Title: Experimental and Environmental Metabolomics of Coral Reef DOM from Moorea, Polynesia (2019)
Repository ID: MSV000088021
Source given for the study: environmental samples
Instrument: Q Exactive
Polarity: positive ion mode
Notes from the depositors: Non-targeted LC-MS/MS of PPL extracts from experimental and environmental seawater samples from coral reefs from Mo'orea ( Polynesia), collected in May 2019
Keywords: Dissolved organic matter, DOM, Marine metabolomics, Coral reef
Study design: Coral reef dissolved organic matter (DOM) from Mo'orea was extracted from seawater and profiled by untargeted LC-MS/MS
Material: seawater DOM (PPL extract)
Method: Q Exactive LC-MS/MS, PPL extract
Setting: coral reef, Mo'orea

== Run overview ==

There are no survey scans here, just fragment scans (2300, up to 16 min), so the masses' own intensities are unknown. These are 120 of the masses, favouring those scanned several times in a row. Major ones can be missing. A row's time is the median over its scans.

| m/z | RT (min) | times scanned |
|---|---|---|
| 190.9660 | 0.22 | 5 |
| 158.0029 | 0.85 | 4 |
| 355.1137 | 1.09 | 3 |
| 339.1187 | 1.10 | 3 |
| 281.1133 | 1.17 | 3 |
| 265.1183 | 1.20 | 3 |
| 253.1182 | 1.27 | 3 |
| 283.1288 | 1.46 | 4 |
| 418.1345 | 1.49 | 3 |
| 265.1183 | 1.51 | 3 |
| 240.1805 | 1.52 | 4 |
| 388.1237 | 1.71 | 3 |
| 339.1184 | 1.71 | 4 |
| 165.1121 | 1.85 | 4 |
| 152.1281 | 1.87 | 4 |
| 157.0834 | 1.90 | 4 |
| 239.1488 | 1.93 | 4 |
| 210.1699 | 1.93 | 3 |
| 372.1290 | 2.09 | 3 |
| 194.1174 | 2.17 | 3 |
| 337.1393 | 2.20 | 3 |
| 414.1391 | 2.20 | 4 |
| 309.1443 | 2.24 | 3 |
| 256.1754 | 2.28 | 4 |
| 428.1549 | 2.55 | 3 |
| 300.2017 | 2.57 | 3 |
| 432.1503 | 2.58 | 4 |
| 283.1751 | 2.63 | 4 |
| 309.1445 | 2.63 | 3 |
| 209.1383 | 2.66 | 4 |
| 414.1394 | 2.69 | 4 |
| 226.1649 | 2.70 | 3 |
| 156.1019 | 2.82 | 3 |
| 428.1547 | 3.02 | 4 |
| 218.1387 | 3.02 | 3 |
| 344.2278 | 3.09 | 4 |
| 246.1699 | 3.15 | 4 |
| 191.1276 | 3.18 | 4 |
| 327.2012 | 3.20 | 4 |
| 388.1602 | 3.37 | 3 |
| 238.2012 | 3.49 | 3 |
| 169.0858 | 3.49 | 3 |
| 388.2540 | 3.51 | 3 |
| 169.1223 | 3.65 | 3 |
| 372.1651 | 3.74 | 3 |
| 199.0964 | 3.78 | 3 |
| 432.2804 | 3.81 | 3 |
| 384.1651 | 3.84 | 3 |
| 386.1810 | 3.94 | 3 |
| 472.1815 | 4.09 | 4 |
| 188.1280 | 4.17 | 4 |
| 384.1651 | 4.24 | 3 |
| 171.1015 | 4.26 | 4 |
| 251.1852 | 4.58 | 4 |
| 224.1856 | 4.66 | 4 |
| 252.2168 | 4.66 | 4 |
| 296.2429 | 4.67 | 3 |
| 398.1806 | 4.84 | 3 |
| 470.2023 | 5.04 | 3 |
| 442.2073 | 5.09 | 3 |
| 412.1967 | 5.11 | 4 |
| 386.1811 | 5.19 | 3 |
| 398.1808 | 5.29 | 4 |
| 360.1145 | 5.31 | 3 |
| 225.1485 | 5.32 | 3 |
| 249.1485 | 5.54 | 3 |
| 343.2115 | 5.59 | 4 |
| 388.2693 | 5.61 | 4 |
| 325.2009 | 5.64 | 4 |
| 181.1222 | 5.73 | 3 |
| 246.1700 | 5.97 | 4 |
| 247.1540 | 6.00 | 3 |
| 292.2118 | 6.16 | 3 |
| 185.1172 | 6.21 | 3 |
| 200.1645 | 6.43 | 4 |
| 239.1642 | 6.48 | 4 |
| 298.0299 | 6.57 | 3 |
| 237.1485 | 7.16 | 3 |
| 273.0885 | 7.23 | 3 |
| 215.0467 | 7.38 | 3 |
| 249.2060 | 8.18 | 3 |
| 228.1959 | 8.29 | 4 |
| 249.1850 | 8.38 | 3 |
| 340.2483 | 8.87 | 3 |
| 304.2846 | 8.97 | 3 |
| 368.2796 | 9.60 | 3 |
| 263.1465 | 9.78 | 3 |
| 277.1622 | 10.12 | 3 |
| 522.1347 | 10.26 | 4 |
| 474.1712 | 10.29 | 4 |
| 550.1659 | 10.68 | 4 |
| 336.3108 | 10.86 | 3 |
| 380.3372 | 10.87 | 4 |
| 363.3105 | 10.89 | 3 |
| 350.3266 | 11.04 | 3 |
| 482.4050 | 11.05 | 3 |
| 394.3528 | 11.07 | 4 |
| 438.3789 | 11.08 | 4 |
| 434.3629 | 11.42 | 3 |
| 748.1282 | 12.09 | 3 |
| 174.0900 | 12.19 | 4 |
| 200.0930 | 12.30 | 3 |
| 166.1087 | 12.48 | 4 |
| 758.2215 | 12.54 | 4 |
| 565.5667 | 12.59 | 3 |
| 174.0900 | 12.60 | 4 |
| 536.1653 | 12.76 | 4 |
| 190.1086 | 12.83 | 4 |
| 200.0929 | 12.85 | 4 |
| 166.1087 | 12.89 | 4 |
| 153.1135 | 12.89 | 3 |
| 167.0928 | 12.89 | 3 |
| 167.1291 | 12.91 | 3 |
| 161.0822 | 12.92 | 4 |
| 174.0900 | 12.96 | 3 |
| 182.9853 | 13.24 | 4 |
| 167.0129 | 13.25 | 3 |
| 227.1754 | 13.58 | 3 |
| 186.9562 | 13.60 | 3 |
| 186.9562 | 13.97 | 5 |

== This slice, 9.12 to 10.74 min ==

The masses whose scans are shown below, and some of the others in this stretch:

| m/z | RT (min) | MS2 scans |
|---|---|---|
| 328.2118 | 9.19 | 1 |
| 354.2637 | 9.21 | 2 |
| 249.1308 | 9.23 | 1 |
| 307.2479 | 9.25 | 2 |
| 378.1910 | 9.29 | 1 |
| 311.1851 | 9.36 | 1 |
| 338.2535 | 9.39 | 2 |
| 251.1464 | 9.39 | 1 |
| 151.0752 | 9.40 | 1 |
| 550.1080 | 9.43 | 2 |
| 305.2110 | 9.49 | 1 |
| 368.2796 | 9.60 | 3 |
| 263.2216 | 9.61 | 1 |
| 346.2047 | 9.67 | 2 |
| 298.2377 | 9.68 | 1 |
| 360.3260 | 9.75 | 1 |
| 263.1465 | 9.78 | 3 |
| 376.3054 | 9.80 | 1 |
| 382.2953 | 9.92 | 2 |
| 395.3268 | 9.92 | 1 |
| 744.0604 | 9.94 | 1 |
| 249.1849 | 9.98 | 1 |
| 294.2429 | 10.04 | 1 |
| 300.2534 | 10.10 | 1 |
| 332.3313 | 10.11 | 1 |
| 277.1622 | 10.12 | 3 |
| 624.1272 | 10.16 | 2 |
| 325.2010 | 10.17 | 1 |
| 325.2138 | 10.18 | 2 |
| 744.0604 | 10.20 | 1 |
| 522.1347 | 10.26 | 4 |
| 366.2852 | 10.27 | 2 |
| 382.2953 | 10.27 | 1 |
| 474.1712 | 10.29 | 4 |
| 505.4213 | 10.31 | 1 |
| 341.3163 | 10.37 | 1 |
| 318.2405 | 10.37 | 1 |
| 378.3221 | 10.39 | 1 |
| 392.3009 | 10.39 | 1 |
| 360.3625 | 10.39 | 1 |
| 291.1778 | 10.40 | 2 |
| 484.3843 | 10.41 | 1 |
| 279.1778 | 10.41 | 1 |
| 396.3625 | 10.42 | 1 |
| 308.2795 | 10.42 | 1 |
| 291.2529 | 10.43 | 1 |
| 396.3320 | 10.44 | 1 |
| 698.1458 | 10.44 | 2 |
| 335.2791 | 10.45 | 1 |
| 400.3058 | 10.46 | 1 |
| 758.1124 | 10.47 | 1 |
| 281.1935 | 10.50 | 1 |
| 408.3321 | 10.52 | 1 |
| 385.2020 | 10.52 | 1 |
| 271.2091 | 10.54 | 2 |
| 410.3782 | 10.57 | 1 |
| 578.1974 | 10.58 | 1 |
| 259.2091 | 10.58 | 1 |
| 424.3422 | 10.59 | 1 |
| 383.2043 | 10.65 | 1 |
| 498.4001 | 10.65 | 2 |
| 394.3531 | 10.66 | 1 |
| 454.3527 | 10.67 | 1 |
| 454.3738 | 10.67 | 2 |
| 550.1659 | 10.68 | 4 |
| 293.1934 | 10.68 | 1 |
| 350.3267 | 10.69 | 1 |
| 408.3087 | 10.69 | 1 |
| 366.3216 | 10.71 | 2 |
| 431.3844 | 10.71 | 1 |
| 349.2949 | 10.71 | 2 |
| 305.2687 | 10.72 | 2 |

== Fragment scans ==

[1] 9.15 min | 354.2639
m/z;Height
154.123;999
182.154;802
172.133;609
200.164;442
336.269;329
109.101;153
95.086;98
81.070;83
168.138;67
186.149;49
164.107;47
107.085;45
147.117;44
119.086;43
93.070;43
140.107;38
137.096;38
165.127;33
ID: Composition C20H36NO4+; not identified further.
Peaks: 200.164: C11H22NO2+; 186.149: C10H20NO2+; 182.154: C11H20NO+; 172.133: C9H18NO2+; 168.138: C10H18NO+; 164.107: C10H14NO+; 154.123: C9H16NO+; 147.117: C11H15+; 119.086: C9H11+; 109.101: C8H13+; 107.085: C8H11+; 95.086: C7H11+; 93.070: C7H9+; 81.070: C6H9+

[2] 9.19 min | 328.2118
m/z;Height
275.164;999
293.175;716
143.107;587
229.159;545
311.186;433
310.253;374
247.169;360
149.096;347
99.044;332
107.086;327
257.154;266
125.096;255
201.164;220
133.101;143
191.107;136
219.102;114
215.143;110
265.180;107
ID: Ion C17H30NO5+, likely [M+NH4]+ of C17H26O5; structure open.
Peaks: 311.186: C17H27O5+; 293.175: C17H25O4+; 275.164: C17H23O3+; 265.180: C16H25O3+; 257.154: C17H21O2+; 247.169: C16H23O2+; 229.159: C16H21O+; 215.143: C15H19O+; 201.164: C15H21+; 149.096: C10H13O+; 143.107: C8H15O2+; 133.101: C10H13+; 125.096: C8H13O+; 107.086: C8H11+; 99.044: C5H7O2+

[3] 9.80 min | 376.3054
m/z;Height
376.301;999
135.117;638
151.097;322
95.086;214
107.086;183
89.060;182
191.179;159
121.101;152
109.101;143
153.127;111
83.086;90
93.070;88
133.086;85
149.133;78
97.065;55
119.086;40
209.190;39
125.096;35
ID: Candidate ion formulas, none certain: C20H42NO5+ 0.85. Assuming C20H42NO5+: assigned ions: 191.179 C14H23+, 153.127 C10H17O+, 151.097 C6H15O4+, 149.133 C11H17+, 135.117 C10H15+, 125.096 C8H13O+, 121.101 C9H13+, 119.086 C9H11+, 109.101 C8H13+, 107.086 C8H11+, 97.065 C6H9O+, 95.086 C7H11+, 93.070 C7H9+, 83.086 C6H11+.

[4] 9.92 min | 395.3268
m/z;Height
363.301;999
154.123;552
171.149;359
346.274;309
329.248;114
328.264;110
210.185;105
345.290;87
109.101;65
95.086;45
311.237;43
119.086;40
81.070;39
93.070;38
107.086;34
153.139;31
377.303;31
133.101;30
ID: Ion C23H43N2O3+, likely [M+H]+ of C23H42N2O3; structure open.
Peaks: 363.301: C22H39N2O2+; 346.274: C22H36NO2+; 345.290: C22H37N2O+; 328.264: C22H34NO+; 210.185: C13H24NO+; 171.149: C9H19N2O+; 154.123: C9H16NO+; 109.101: C8H13+; 95.086: C7H11+

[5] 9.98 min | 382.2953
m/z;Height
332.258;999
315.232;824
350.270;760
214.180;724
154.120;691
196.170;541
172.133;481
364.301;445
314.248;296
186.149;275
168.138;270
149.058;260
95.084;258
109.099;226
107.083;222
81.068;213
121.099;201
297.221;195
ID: Composition C22H40NO4+; not identified further. A better scan would help confirm this.
Peaks: 350.270: C21H36NO3+; 332.258: C21H34NO2+; 315.232: C21H31O2+; 314.248: C21H32NO+; 297.221: C21H29O+; 214.180: C12H24NO2+; 196.170: C12H22NO+; 186.149: C10H20NO2+; 172.133: C9H18NO2+; 168.138: C10H18NO+

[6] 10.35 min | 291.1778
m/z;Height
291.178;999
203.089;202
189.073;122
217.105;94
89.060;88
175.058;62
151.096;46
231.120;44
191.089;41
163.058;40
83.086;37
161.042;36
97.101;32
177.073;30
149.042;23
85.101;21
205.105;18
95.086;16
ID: Ion formula probably C18H27OS+.
Peaks: 291.178: C18H27OS+ (precursor); 231.120: C15H19S+; 217.105: C14H17S+; 205.105: C13H17S+; 203.089: C13H15S+; 191.089: C12H15S+; 189.073: C12H13S+; 177.073: C11H13S+; 175.058: C11H11S+; 163.058: C10H11S+; 161.042: C10H9S+; 149.042: C9H9S+; 97.101: C7H13+; 95.086: C7H11+; 85.101: C6H13+; 83.086: C6H11+

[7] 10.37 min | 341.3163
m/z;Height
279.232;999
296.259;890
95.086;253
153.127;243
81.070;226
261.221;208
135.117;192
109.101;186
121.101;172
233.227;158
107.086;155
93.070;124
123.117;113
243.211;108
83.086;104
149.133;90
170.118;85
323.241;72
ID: Ion formula probably C20H41N2O2+. Another ion of the same compound would help confirm this.
Peaks: 296.259: C18H34NO2+; 233.227: C17H29+; 170.118: C9H16NO2+; 153.127: C10H17O+; 149.133: C11H17+; 135.117: C10H15+; 123.117: C9H15+; 121.101: C9H13+; 109.101: C8H13+; 107.086: C8H11+; 95.086: C7H11+; 93.070: C7H9+; 83.086: C6H11+; 81.070: C6H9+

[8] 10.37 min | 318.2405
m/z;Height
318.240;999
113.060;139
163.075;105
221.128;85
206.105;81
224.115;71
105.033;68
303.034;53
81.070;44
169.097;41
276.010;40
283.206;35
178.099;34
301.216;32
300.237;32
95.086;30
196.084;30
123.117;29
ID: Composition C18H33NNaO2+; not identified further. Another ion of the same compound would help confirm this.

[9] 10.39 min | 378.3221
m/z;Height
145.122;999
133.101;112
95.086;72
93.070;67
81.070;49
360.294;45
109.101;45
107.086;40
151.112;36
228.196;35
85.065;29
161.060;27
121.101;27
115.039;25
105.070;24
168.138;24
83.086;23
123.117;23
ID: Small ions: 145.122 C8H17O2+, 133.101 C10H13+, 95.086 C7H11+, 93.070 C7H9+. Candidate ion formulas, none certain: C20H44NO5+ 0.38.

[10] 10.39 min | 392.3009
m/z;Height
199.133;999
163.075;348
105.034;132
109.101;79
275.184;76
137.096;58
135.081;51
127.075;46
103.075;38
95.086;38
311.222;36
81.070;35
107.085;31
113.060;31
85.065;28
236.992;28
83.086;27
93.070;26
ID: Ion formula probably C20H42NO6+.
Peaks: 199.133: C11H19O3+; 163.075: C10H11O2+; 137.096: C9H13O+; 135.081: C9H11O+; 127.075: C7H11O2+; 109.101: C8H13+; 105.034: C7H5O+

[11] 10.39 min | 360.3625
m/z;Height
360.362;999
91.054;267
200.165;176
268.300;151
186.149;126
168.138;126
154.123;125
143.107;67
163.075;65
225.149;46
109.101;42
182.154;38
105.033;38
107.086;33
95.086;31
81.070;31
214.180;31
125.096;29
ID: Likely Cetalkonium, CCCCCCCCCCCCCCCC[N+](C)(C)Cc1ccccc1 or a close isomer (C25H46N, [M]+).

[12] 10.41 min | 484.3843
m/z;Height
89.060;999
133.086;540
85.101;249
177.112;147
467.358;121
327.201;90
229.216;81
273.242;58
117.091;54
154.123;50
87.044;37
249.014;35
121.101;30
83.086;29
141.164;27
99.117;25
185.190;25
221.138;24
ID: Tentatively CCCCCCCCCCOCCOCCOCCOCCOCCOCCOCCO or a related isomer (C24H50O8, [M+NH4]+).
Peaks: 467.358: C24H51O8+; 327.201: C14H31O8+; 229.216: C14H29O2+; 177.112: C8H17O4+; 154.123: C9H16NO+; 133.086: C6H13O3+; 117.091: C6H13O2+; 89.060: C4H9O2+; 85.101: C6H13+

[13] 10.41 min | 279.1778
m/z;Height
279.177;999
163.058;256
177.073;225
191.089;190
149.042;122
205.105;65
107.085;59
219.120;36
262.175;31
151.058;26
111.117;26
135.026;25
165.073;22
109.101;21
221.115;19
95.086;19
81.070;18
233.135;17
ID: Ion formula probably C17H27OS+.
Peaks: 279.177: C17H27OS+ (precursor); 262.175: C17H26S+•; 233.135: C15H21S+; 219.120: C14H19S+; 205.105: C13H17S+; 191.089: C12H15S+; 177.073: C11H13S+; 165.073: C10H13S+; 163.058: C10H11S+; 151.058: C9H11S+; 149.042: C9H9S+; 135.026: C8H7S+; 111.117: C8H15+; 109.101: C8H13+; 107.085: C8H11+; 95.086: C7H11+; 81.070: C6H9+

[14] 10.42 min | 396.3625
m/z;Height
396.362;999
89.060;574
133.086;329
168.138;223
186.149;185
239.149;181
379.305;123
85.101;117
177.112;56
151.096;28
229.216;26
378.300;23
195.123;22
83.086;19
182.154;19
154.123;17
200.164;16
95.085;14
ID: Small ions: 168.138 C10H18NO+, 133.086 C6H13O3+, 89.060 C4H9O2+, 85.101 C6H13+. Possible markers: 133.086 (polyethylene glycol unit), 89.060 (polyethylene glycol unit).

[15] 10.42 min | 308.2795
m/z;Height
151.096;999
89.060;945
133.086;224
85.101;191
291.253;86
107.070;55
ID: Tentatively 2-[2-(2-decoxyethoxy)ethoxy]ethanol, CCCCCCCCCCOCCOCCOCCO or a related isomer (C16H34O4, [M+NH4]+).
Peaks: 291.253: C16H35O4+; 151.096: C6H15O4+; 107.070: C4H11O3+; 85.101: C6H13+

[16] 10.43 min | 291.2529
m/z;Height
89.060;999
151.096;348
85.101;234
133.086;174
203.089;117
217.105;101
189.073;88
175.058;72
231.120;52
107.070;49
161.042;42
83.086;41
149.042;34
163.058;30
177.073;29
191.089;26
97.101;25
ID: Elutes with scan 15, and the two masses fit one molecule, C16H34O4, as [M+NH4]+ there and [M+H]+ here. Tentatively 2-[2-(2-decoxyethoxy)ethoxy]ethanol, CCCCCCCCCCOCCOCCOCCO or a related isomer (C16H34O4, [M+H]+).
Peaks: 151.096: C6H15O4+; 107.070: C4H11O3+; 85.101: C6H13+; 83.086: C6H11+

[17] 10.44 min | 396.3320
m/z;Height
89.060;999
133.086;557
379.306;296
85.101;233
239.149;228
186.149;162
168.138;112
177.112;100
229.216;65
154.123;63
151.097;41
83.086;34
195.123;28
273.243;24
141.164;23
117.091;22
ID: Tentatively 2-[2-[2-[2-(2-decoxyethoxy)ethoxy]ethoxy]ethoxy]ethanol, CCCCCCCCCCOCCOCCOCCOCCOCCO or a related isomer (C20H42O6, [M+NH4]+). Class: Organooxygen compounds.
Peaks: 379.306: C20H43O6+; 239.149: C10H23O6+; 186.149: C10H20NO2+; 177.112: C8H17O4+; 168.138: C10H18NO+; 154.123: C9H16NO+; 151.097: C6H15O4+; 133.086: C6H13O3+; 89.060: C4H9O2+; 85.101: C6H13+

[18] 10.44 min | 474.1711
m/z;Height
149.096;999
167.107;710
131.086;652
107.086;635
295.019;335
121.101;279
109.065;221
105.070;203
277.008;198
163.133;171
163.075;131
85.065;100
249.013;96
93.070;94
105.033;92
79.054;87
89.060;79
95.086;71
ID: Small ions: 167.107 C10H15O2+, 163.133 C8H19O3+, 149.096 C10H13O+, 131.086 C10H11+, 121.101 C9H13+, 109.065 C7H9O+, 107.086 C8H11+, 105.070 C8H9+, 95.086 C7H11+, 93.070 C7H9+, 89.060 C4H9O2+, 85.065 C5H9O+, 79.054 C6H7+.

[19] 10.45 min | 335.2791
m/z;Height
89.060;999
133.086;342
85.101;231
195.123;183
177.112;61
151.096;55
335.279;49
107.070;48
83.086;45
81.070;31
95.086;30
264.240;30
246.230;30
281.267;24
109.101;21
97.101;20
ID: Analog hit: Tetraethyleneglycol monobutyl ether | CCCCOCCOCCOCCOCCO | [M+H]+ | delta +84.0939 | +C6H12. That gives C18H38O5 ([M+H]+). Treat the relationship as a lead only.
Peaks: 335.279: C18H39O5+ (precursor); 195.123: C8H19O5+; 151.096: C6H15O4+; 107.070: C4H11O3+; 83.086: C6H11+

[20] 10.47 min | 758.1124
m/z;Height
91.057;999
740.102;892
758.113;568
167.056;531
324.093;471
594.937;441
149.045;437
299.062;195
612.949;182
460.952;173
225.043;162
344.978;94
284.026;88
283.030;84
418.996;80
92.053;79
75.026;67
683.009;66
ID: Neutral losses: H2O to 740.102. Candidate ion formulas, none certain: C28H34NNaO18PS+ 0.25.

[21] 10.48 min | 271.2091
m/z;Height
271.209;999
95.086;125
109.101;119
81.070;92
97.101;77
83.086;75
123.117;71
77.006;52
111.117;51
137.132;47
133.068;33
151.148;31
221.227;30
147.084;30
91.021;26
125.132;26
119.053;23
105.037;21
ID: Ion C16H31OS+, likely [M+H]+ of C16H30OS; structure open.
Peaks: 271.209: C16H31OS+ (precursor); 221.227: C16H29+; 151.148: C11H19+; 147.084: C7H15OS+; 137.132: C10H17+; 133.068: C6H13OS+; 125.132: C9H17+; 123.117: C9H15+; 119.053: C5H11OS+; 111.117: C8H15+; 109.101: C8H13+; 105.037: C4H9OS+; 97.101: C7H13+; 95.086: C7H11+; 91.021: C3H7OS+; 83.086: C6H11+; 81.070: C6H9+; 77.006: C2H5OS+

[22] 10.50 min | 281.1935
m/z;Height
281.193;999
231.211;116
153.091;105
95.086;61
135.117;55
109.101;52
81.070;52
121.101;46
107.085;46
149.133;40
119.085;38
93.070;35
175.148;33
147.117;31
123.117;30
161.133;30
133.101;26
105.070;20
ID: Ion formula probably C17H27O3+. The selected precursor is its M+2 isotope peak.

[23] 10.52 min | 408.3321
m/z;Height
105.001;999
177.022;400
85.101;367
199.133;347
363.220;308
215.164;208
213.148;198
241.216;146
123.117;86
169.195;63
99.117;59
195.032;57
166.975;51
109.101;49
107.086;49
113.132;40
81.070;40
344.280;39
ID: Composition C21H46NO6+; not identified further. A better scan would help confirm this.

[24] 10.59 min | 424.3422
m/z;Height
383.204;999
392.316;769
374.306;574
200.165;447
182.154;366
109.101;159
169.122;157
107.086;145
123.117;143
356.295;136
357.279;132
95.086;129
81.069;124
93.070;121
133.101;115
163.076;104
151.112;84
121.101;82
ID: Composition C25H46NO4+; not identified further.
Peaks: 392.316: C24H42NO3+; 374.306: C24H40NO2+; 357.279: C24H37O2+; 356.295: C24H38NO+; 200.165: C11H22NO2+; 182.154: C11H20NO+; 169.122: C10H17O2+; 163.076: C10H11O2+; 151.112: C10H15O+; 133.101: C10H13+; 123.117: C9H15+; 121.101: C9H13+; 109.101: C8H13+; 107.086: C8H11+; 95.086: C7H11+; 93.070: C7H9+; 81.069: C6H9+

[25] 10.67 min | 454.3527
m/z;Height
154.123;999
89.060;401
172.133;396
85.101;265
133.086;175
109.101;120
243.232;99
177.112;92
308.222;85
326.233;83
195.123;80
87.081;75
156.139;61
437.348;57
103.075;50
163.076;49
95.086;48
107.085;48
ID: Ion formula probably C26H48NO5+.
Peaks: 326.233: C18H32NO4+; 308.222: C18H30NO3+; 243.232: C15H31O2+; 195.123: C8H19O5+; 172.133: C9H18NO2+; 163.076: C10H11O2+; 156.139: C9H18NO+; 154.123: C9H16NO+; 109.101: C8H13+; 107.085: C8H11+; 103.075: C5H11O2+; 95.086: C7H11+; 87.081: C5H11O+; 85.101: C6H13+

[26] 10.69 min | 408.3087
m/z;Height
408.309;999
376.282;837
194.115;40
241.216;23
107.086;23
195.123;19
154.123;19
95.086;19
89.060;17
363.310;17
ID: Ion formula probably C22H43NNaO4+. Another ion of the same compound would help confirm this.
Peaks: 408.309: C22H43NNaO4+ (precursor); 376.282: C21H39NNaO3+; 194.115: C9H17NNaO2+

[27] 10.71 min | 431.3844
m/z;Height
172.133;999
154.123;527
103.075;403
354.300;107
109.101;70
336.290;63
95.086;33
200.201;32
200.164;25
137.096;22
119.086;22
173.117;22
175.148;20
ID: Ion formula probably C24H51N2O4+. Another ion of the same compound would help confirm this.
Peaks: 354.300: C21H40NO3+; 336.290: C21H38NO2+; 172.133: C9H18NO2+; 154.123: C9H16NO+; 109.101: C8H13+; 103.075: C5H11O2+

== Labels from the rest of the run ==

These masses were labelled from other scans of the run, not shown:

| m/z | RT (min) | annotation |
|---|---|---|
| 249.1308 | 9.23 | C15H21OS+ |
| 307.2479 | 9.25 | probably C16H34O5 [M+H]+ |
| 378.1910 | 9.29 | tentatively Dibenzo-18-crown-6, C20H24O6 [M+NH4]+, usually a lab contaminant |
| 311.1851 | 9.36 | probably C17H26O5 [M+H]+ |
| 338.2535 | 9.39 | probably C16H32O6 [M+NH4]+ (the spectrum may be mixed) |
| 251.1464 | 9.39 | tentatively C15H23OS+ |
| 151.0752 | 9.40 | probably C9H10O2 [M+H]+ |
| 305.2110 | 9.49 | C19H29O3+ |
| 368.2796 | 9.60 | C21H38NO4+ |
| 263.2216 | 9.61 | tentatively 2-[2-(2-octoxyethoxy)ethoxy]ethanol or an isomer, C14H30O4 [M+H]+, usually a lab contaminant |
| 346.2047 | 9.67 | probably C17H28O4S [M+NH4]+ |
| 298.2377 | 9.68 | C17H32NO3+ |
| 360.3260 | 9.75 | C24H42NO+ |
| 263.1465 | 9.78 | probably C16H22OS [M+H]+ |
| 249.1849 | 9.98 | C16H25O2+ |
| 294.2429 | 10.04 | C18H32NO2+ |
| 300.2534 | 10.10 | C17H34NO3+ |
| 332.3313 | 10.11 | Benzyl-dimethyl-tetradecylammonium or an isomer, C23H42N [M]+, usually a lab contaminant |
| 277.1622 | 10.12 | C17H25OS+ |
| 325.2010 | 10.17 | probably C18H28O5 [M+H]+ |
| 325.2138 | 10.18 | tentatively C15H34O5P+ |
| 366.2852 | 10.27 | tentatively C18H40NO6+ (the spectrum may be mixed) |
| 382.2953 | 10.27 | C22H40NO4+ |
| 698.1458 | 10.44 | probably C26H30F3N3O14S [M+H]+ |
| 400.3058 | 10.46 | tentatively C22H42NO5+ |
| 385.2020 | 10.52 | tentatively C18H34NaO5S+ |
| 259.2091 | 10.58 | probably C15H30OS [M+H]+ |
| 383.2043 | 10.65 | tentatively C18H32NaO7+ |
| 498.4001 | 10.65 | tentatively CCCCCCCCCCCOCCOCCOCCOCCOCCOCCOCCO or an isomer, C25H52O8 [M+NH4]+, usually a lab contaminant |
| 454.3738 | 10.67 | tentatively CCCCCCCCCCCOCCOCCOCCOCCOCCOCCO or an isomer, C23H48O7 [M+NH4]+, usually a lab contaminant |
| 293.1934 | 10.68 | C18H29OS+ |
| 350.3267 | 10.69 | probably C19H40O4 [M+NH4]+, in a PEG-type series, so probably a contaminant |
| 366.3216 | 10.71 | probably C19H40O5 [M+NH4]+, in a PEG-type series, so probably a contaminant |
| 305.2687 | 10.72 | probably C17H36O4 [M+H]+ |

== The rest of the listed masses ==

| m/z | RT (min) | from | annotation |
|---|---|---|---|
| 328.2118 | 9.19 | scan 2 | probably C17H26O5 [M+NH4]+ |
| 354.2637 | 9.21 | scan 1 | C20H36NO4+ |
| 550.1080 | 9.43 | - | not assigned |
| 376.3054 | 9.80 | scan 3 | not assigned |
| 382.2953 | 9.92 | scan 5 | probably C22H40NO4+ |
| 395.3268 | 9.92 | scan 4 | probably C23H42N2O3 [M+H]+ |
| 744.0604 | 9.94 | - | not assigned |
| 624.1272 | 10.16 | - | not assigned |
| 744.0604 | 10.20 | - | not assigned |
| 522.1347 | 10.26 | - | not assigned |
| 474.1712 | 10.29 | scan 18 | not assigned |
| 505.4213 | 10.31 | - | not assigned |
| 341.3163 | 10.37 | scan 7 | tentatively C20H41N2O2+ |
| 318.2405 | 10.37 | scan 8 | probably C18H33NNaO2+ |
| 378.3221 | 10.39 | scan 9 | not assigned |
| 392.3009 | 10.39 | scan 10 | tentatively C20H42NO6+ |
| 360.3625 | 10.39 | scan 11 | likely Cetalkonium or an isomer, C25H46N [M]+, usually a lab contaminant |
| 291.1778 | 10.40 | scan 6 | tentatively C18H27OS+ |
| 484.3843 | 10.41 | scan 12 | tentatively CCCCCCCCCCOCCOCCOCCOCCOCCOCCOCCO or an isomer, C24H50O8 [M+NH4]+, usually a lab contaminant |
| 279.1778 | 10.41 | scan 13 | tentatively C17H27OS+ |
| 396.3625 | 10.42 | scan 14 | not assigned |
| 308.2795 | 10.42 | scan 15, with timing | probably [M+NH4]+ of the molecule that gives 291.2529 (tentatively 2-[2-(2-decoxyethoxy)ethoxy]ethanol or an isomer), usually a lab contaminant |
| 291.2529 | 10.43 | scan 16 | tentatively 2-[2-(2-decoxyethoxy)ethoxy]ethanol or an isomer, C16H34O4 [M+H]+, usually a lab contaminant |
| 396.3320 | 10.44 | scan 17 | tentatively 2-[2-[2-[2-(2-decoxyethoxy)ethoxy]ethoxy]ethoxy]ethanol or an isomer, C20H42O6 [M+NH4]+, usually a lab contaminant |
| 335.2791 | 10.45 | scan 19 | probably C18H38O5 [M+H]+ |
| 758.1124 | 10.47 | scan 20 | not assigned |
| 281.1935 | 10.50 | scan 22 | perhaps an isotope peak of C17H27O3+ |
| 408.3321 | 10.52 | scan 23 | probably C21H46NO6+ |
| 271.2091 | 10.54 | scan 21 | probably C16H30OS [M+H]+ |
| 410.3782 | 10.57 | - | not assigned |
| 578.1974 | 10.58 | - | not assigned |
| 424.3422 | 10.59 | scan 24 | C25H46NO4+ |
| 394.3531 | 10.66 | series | likely an ethoxylated polymer, in a series 44.026 Da apart in neutral mass |
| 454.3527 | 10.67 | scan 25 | tentatively C26H48NO5+ |
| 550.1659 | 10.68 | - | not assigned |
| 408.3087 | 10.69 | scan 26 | tentatively C22H43NNaO4+ |
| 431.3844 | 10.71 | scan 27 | tentatively C24H51N2O4+ |
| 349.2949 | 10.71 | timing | probably [M+H]+ of the molecule that gives 366.3216 (C19H40O5), in a PEG-type series, so probably a contaminant |

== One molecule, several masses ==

- At 10.43 min, 2 masses probably come from one molecule, tentatively 2-[2-(2-decoxyethoxy)ethoxy]ethanol or an isomer (C16H34O4), usually a lab contaminant: 291.2529 [M+H]+ and 308.2795 [M+NH4]+.
- At 10.71 min, 2 masses probably come from one molecule, C19H40O5, in a PEG-type series, so probably a contaminant: 366.3216 [M+NH4]+ and 349.2949 [M+H]+.